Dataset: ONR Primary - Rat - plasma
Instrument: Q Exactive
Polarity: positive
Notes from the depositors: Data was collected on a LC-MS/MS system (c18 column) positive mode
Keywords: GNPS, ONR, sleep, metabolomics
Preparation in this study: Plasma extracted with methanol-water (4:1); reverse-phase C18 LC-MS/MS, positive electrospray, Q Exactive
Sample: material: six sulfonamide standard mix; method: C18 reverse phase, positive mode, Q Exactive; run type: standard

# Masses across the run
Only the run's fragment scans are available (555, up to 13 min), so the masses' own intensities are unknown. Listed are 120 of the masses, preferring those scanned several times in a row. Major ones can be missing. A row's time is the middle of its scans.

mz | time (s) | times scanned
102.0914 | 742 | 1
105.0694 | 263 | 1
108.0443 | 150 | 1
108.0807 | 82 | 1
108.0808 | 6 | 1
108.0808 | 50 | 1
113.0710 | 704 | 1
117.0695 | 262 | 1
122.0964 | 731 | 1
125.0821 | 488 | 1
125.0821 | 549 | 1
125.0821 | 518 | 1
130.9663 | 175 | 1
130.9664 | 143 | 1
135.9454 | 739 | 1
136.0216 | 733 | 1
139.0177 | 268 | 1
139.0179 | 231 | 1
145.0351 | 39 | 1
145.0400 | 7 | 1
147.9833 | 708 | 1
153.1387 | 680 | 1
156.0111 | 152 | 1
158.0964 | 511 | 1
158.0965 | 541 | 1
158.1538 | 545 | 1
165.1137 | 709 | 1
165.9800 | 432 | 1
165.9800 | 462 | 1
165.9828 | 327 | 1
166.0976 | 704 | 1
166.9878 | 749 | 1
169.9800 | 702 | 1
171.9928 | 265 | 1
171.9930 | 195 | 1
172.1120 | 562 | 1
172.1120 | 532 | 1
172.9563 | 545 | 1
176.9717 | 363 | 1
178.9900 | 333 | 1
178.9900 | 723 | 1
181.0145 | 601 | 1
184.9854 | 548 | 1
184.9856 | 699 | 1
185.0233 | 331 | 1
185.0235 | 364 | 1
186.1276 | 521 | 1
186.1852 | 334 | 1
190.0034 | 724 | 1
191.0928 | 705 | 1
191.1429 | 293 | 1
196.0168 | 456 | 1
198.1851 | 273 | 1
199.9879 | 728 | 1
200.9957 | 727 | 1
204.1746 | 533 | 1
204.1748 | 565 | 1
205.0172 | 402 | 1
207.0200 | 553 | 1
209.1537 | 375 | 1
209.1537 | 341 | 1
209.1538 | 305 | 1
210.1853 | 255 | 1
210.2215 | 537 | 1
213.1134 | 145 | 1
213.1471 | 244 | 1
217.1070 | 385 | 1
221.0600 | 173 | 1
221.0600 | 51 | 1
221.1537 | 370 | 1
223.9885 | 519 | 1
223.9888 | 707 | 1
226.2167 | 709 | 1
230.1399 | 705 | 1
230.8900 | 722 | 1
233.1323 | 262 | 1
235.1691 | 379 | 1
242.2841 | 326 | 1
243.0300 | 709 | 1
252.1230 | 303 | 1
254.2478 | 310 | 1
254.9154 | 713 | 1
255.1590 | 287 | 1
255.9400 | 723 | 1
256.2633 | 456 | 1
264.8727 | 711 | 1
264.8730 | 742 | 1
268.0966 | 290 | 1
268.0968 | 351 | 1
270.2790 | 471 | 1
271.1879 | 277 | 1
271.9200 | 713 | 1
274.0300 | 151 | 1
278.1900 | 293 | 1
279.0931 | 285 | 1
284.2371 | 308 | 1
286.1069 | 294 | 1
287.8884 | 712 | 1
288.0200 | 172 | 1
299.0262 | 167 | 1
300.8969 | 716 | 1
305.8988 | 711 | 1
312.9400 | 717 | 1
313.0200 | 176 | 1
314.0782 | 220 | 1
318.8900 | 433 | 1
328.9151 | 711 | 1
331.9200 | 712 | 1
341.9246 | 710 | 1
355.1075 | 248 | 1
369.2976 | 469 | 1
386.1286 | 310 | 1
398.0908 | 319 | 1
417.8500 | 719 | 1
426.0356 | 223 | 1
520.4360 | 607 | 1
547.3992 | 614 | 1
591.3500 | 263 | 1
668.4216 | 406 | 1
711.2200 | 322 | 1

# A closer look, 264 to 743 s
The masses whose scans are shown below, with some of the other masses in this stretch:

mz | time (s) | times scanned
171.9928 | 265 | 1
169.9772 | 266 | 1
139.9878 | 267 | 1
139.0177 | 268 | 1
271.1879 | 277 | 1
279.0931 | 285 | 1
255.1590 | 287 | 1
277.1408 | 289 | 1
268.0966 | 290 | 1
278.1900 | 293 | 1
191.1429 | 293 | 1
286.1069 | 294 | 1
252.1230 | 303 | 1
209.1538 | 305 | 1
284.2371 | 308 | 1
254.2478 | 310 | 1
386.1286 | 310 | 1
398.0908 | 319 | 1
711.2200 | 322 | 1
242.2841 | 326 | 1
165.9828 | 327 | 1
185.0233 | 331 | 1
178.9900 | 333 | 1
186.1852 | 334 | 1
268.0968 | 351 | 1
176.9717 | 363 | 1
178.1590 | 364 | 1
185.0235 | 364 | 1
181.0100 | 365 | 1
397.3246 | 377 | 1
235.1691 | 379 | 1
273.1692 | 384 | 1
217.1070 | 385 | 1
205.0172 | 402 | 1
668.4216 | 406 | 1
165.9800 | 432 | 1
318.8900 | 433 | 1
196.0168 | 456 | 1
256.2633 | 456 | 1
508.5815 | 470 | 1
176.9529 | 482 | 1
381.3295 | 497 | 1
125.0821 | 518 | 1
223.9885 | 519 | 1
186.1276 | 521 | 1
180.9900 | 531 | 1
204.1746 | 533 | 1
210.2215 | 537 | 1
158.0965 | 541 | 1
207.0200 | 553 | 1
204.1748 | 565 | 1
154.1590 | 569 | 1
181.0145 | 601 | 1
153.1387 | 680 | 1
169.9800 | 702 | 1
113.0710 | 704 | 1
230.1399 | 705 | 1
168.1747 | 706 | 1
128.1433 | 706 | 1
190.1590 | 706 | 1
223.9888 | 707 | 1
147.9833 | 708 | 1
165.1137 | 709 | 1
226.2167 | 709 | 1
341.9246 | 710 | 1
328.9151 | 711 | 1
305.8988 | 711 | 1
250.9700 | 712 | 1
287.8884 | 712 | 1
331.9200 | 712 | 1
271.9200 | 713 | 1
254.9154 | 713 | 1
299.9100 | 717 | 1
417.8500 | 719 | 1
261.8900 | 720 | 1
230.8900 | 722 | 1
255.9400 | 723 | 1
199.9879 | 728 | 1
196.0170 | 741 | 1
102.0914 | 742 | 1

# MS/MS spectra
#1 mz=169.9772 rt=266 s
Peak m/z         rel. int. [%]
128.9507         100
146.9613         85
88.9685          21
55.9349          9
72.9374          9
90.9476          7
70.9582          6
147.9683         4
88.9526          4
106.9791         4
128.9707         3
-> Reads as inorganic or metal-containing ion. Estimated probability 0.80.

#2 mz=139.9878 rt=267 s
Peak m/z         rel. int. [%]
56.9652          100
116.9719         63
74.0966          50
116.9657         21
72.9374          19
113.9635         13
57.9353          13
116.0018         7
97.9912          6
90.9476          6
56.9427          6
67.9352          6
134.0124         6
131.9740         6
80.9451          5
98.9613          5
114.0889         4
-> Reads as inorganic or metal-containing ion. Estimated probability 0.80.

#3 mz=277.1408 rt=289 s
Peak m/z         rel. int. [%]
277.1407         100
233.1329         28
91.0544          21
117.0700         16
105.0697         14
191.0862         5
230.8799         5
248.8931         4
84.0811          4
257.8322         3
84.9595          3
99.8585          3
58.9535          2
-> No formula scored well. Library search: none.

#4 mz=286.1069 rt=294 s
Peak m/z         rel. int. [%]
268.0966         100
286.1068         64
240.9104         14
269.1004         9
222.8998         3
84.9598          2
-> [M+H]+ of C16H15NO4, probably Coumarin 343, O=C(O)c1cc2cc3c4c(c2oc1=O)CCCN4CCC3. Estimated probability 0.76. Class: Coumarins and derivatives.
Peaks: 268.0966 = C16H14NO3+ | 286.1068 = C16H16NO4+ (precursor)
Ranked candidates for C16H15NO4 [M+H]+: Coumarin 343, O=C(O)c1cc2cc3c4c(c2oc1=O)CCCN4CCC3 (76%) | other (24%)

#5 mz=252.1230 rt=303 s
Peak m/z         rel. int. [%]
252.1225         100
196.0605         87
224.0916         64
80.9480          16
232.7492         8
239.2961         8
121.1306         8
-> [M+H]+ of C13H17NO4, probably CCOC(=O)c1cc(C(=O)OCC)c(C)nc1C. Estimated probability 0.73.
Peaks: 196.0605 = C9H10NO4+ | 224.0916 = C11H14NO4+ | 252.1225 = C13H18NO4+ (precursor)
Ranked candidates for C13H17NO4 [M+H]+: CCOC(=O)c1cc(C(=O)OCC)c(C)nc1C (73%) | other (27%)

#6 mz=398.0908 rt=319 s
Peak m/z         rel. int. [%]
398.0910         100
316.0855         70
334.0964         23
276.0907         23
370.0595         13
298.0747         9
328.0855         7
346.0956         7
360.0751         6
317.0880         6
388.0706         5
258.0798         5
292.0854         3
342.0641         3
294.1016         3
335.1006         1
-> Losses from the precursor: C2H4 to 370.0595. Formula candidates: C17H20NO8S+ 0.19. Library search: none.

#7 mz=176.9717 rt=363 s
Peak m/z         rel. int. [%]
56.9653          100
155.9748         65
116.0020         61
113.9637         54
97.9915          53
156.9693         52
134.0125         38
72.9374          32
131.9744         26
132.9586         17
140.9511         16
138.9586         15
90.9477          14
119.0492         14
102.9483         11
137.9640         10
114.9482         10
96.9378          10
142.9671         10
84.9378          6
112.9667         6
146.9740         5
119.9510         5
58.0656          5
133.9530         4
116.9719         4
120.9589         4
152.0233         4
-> Reads as inorganic or metal-containing ion. Estimated probability 0.80.

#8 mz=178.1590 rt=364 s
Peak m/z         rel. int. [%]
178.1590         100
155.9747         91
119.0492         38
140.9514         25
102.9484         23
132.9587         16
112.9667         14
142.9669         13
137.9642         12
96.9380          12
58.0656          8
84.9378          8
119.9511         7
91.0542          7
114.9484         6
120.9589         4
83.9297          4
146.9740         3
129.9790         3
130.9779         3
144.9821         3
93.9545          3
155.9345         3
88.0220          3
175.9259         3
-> Ion formula probably C12H20N+. This spectrum alone may not be enough to confirm it. Some main peaks are unassigned, so the spectrum may be mixed.

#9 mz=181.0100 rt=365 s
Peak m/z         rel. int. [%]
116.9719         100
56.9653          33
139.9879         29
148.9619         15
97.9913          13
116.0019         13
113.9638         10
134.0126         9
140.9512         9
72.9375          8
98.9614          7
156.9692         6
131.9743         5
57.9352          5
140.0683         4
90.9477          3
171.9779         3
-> Reads as inorganic or metal-containing ion. Estimated probability 0.80.

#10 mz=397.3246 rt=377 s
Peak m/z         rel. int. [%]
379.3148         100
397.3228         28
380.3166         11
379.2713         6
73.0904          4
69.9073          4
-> Losses from the precursor: H2O to 379.3148. Formula candidates: C23H45N2OS+ 0.18. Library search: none.

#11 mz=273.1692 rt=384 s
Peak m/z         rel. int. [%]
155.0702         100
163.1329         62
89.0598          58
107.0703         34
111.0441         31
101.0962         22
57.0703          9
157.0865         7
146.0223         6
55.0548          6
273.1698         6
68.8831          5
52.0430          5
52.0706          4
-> Ion formula probably C14H25O5+. Estimated probability 0.83.
Peaks: 55.0548 = C4H7+ | 57.0703 = C4H9+ | 89.0598 = C4H9O2+ | 101.0962 = C6H13O+ | 107.0703 = C4H11O3+ | 111.0441 = C6H7O2+ | 155.0702 = C8H11O3+ | 157.0865 = C8H13O3+ | 163.1329 = C8H19O3+ | 273.1698 = C14H25O5+ (precursor)
Ranked candidates for C14H26O6 [M+H-H2O]+: 6-[2-(2-butoxyethoxy)ethoxy]-6-oxohexanoic acid, CCCCOCCOCCOC(=O)CCCCC(=O)O (14%) | other (86%)

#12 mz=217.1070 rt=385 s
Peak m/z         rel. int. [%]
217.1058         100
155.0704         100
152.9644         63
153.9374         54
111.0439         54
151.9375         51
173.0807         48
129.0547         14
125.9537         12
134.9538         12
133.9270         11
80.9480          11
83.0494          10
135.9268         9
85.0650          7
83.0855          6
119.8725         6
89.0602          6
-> [M+H]+ of C10H16O5; best candidate, uncertain: Lactone G (AA-DEG), O=C1CCCCC(=O)OCCOCCO1. Estimated probability 0.62.
Peaks: 83.0494 = C5H7O+ | 83.0855 = C6H11+ | 85.0650 = C5H9O+ | 89.0602 = C4H9O2+ | 111.0439 = C6H7O2+ | 129.0547 = C6H9O3+ | 155.0704 = C8H11O3+ | 173.0807 = C8H13O4+ | 217.1058 = C10H17O5+ (precursor)
Ranked candidates for C10H16O5 [M+H]+: Lactone G (AA-DEG), O=C1CCCCC(=O)OCCOCCO1 (62%) | other (38%)

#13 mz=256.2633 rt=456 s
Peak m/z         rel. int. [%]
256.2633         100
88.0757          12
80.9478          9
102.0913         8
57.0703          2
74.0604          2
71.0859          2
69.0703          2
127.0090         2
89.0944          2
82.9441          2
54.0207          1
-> Likely Palmitamide, CCCCCCCCCCCCCCCC(N)=O or a close isomer (C16H33NO, [M+H]+). Estimated probability 0.85. Class: Fatty Acyls.
Peaks: 57.0703 = C4H9+ | 69.0703 = C5H9+ | 71.0859 = C5H11+ | 74.0604 = C3H8NO+ | 88.0757 = C4H10NO+ | 102.0913 = C5H12NO+ | 256.2633 = C16H34NO+ (precursor)

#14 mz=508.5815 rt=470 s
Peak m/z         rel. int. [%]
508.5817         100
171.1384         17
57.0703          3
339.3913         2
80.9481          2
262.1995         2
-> No formula scored well. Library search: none.

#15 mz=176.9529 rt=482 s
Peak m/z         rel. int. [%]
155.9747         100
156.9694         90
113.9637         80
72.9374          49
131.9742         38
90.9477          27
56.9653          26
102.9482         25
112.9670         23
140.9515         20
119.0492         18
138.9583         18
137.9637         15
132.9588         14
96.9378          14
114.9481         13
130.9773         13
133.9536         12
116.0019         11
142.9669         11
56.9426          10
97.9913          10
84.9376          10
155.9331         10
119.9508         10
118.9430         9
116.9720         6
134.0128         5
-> Reads as inorganic or metal-containing ion. Estimated probability 0.80.

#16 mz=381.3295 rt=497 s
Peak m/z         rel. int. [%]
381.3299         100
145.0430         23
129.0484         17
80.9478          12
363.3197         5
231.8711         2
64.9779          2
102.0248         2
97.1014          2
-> Losses from the precursor: H2O to 363.3197. No formula scored well. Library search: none.

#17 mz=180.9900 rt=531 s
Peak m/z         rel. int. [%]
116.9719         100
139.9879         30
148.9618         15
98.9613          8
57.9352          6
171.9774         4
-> Reads as inorganic or metal-containing ion. Estimated probability 0.80.

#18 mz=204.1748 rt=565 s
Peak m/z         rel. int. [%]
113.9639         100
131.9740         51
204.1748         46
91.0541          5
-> Ion formula probably C14H22N+. Some main peaks are unassigned, so the spectrum may be mixed.

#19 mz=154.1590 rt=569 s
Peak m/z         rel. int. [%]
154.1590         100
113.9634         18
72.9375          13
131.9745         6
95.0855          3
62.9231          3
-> Ion formula probably C10H20N+.

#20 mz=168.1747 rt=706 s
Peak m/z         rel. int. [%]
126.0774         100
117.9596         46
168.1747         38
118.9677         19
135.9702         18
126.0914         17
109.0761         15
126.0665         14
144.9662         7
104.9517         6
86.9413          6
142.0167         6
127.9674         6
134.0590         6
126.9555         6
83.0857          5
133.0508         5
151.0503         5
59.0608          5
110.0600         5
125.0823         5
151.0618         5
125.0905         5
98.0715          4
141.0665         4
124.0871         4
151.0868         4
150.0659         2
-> Ion formula probably C11H22N+. Some main peaks are unassigned, so the spectrum may be mixed.

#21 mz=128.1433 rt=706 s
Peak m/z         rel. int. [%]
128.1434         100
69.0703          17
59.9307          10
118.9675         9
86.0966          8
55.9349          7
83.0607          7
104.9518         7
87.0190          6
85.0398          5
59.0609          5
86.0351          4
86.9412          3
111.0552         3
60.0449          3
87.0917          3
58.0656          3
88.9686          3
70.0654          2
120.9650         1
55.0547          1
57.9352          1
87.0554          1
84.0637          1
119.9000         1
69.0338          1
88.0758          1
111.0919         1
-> Likely formula C8H17N ([M+H]+, ion C8H18N+).

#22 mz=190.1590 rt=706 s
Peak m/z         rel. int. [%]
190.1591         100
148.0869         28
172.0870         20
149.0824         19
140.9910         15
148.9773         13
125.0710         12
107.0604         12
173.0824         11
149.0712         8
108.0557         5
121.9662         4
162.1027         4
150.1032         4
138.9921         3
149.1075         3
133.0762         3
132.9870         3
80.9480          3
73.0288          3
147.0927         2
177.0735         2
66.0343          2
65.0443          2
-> No formula scored well. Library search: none.

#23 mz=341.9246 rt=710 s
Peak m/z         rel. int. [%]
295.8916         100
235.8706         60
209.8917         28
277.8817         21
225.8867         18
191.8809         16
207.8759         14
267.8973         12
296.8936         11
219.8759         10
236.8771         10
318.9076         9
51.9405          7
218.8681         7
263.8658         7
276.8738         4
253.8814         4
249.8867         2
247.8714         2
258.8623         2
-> Reads as inorganic or metal-containing ion. Estimated probability 0.80.

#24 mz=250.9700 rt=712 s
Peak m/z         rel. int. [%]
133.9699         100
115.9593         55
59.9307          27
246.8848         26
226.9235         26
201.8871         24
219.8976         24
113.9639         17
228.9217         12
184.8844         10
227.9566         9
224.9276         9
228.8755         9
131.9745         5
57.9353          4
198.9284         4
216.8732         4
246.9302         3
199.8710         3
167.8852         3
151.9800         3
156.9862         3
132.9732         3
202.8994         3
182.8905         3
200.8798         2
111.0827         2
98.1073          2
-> Reads as inorganic or metal-containing ion. Estimated probability 0.80.

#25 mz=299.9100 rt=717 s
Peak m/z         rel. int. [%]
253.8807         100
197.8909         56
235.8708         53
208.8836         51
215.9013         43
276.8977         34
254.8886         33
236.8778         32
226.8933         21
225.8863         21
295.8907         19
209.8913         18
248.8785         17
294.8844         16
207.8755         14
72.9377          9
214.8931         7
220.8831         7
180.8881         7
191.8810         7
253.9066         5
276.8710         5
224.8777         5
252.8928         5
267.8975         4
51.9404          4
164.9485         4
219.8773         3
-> Reads as inorganic or metal-containing ion. Estimated probability 0.80.

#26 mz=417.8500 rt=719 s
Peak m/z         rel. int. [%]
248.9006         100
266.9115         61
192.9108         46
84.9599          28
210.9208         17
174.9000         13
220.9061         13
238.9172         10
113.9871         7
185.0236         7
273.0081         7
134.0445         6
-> Reads as inorganic or metal-containing ion. Estimated probability 0.80.

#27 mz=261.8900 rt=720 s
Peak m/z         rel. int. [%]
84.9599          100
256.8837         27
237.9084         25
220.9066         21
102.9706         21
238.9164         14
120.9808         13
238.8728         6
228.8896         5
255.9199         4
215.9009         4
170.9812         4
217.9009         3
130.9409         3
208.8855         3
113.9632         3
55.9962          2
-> Reads as inorganic or metal-containing ion. Estimated probability 0.80.

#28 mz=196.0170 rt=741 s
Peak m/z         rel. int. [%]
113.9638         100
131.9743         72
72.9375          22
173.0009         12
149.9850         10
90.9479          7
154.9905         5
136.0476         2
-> Reads as inorganic or metal-containing ion. Estimated probability 0.80.

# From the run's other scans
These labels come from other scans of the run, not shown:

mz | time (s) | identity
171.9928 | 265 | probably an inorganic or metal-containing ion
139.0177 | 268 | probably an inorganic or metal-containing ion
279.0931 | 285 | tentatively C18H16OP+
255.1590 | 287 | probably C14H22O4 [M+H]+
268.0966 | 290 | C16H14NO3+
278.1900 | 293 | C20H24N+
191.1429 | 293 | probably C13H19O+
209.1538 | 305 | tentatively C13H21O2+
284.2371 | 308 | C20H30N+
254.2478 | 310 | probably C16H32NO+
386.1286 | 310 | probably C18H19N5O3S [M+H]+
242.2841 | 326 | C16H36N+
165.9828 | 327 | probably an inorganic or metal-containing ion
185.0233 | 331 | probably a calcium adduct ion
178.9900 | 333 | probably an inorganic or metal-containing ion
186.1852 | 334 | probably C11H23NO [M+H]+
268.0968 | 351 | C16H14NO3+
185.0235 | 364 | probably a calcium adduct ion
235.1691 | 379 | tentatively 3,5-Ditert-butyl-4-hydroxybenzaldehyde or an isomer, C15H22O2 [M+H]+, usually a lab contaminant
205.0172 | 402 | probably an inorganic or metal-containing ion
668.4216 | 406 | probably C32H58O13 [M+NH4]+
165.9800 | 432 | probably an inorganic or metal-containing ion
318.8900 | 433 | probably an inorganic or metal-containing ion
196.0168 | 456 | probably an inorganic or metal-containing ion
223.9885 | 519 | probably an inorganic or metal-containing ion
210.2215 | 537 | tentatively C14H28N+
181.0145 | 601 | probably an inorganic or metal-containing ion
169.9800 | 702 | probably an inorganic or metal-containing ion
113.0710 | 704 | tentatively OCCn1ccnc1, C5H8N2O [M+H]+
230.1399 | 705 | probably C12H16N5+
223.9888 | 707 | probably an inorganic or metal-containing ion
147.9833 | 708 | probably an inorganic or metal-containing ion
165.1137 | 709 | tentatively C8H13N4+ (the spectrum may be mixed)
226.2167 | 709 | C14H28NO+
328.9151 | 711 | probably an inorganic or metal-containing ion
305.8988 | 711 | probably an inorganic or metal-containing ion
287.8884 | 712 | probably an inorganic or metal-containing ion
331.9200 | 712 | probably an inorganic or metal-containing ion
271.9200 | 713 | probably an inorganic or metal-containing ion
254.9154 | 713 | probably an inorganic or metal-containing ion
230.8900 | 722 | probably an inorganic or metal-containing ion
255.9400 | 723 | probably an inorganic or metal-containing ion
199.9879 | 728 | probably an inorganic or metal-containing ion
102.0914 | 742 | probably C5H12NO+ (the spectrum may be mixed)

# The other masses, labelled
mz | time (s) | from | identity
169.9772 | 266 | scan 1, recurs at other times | probably an inorganic or metal-containing ion (perhaps background, or a peak's tail)
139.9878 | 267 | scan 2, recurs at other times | probably an inorganic or metal-containing ion (perhaps background, or a peak's tail)
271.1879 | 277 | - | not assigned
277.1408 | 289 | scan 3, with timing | probably [M+Na]+ of the molecule that gives 255.1590 (C14H22O4)
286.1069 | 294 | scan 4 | likely Coumarin 343, C16H15NO4 [M+H]+, usually a lab contaminant
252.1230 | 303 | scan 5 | likely CCOC(=O)c1cc(C(=O)OCC)c(C)nc1C, C13H17NO4 [M+H]+
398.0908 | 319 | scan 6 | not assigned
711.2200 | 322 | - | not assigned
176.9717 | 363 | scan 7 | probably an inorganic or metal-containing ion
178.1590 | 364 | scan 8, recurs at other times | tentatively C12H20N+ (the spectrum may be mixed) (perhaps background, or a peak's tail)
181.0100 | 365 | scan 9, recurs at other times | probably an inorganic or metal-containing ion (perhaps background, or a peak's tail)
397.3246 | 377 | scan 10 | not assigned
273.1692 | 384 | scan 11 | tentatively C14H25O5+
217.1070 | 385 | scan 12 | tentatively Lactone G (AA-DEG), C10H16O5 [M+H]+, usually a lab contaminant
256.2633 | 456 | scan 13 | likely Palmitamide or an isomer, C16H33NO [M+H]+, usually a lab contaminant
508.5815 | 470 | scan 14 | not assigned
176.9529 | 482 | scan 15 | probably an inorganic or metal-containing ion
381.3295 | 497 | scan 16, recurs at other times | not assigned (perhaps background, or a peak's tail)
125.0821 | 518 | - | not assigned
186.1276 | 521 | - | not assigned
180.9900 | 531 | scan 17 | probably an inorganic or metal-containing ion
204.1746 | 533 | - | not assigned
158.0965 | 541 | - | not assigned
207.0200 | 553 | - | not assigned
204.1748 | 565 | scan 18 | tentatively C14H22N+ (the spectrum may be mixed)
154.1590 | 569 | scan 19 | tentatively C10H20N+
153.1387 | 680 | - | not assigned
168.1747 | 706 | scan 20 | tentatively C11H22N+ (the spectrum may be mixed)
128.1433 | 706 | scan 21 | probably C8H17N [M+H]+
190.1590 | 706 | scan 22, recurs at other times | not assigned (perhaps background, or a peak's tail)
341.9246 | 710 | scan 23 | probably an inorganic or metal-containing ion
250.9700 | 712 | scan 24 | probably an inorganic or metal-containing ion
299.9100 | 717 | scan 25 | probably an inorganic or metal-containing ion
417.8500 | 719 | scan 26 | probably an inorganic or metal-containing ion
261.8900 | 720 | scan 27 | probably an inorganic or metal-containing ion
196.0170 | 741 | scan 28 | probably an inorganic or metal-containing ion

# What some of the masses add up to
- At 287 s, 2 masses probably come from one molecule, C14H22O4: 255.1590 [M+H]+ and 277.1408 [M+Na]+.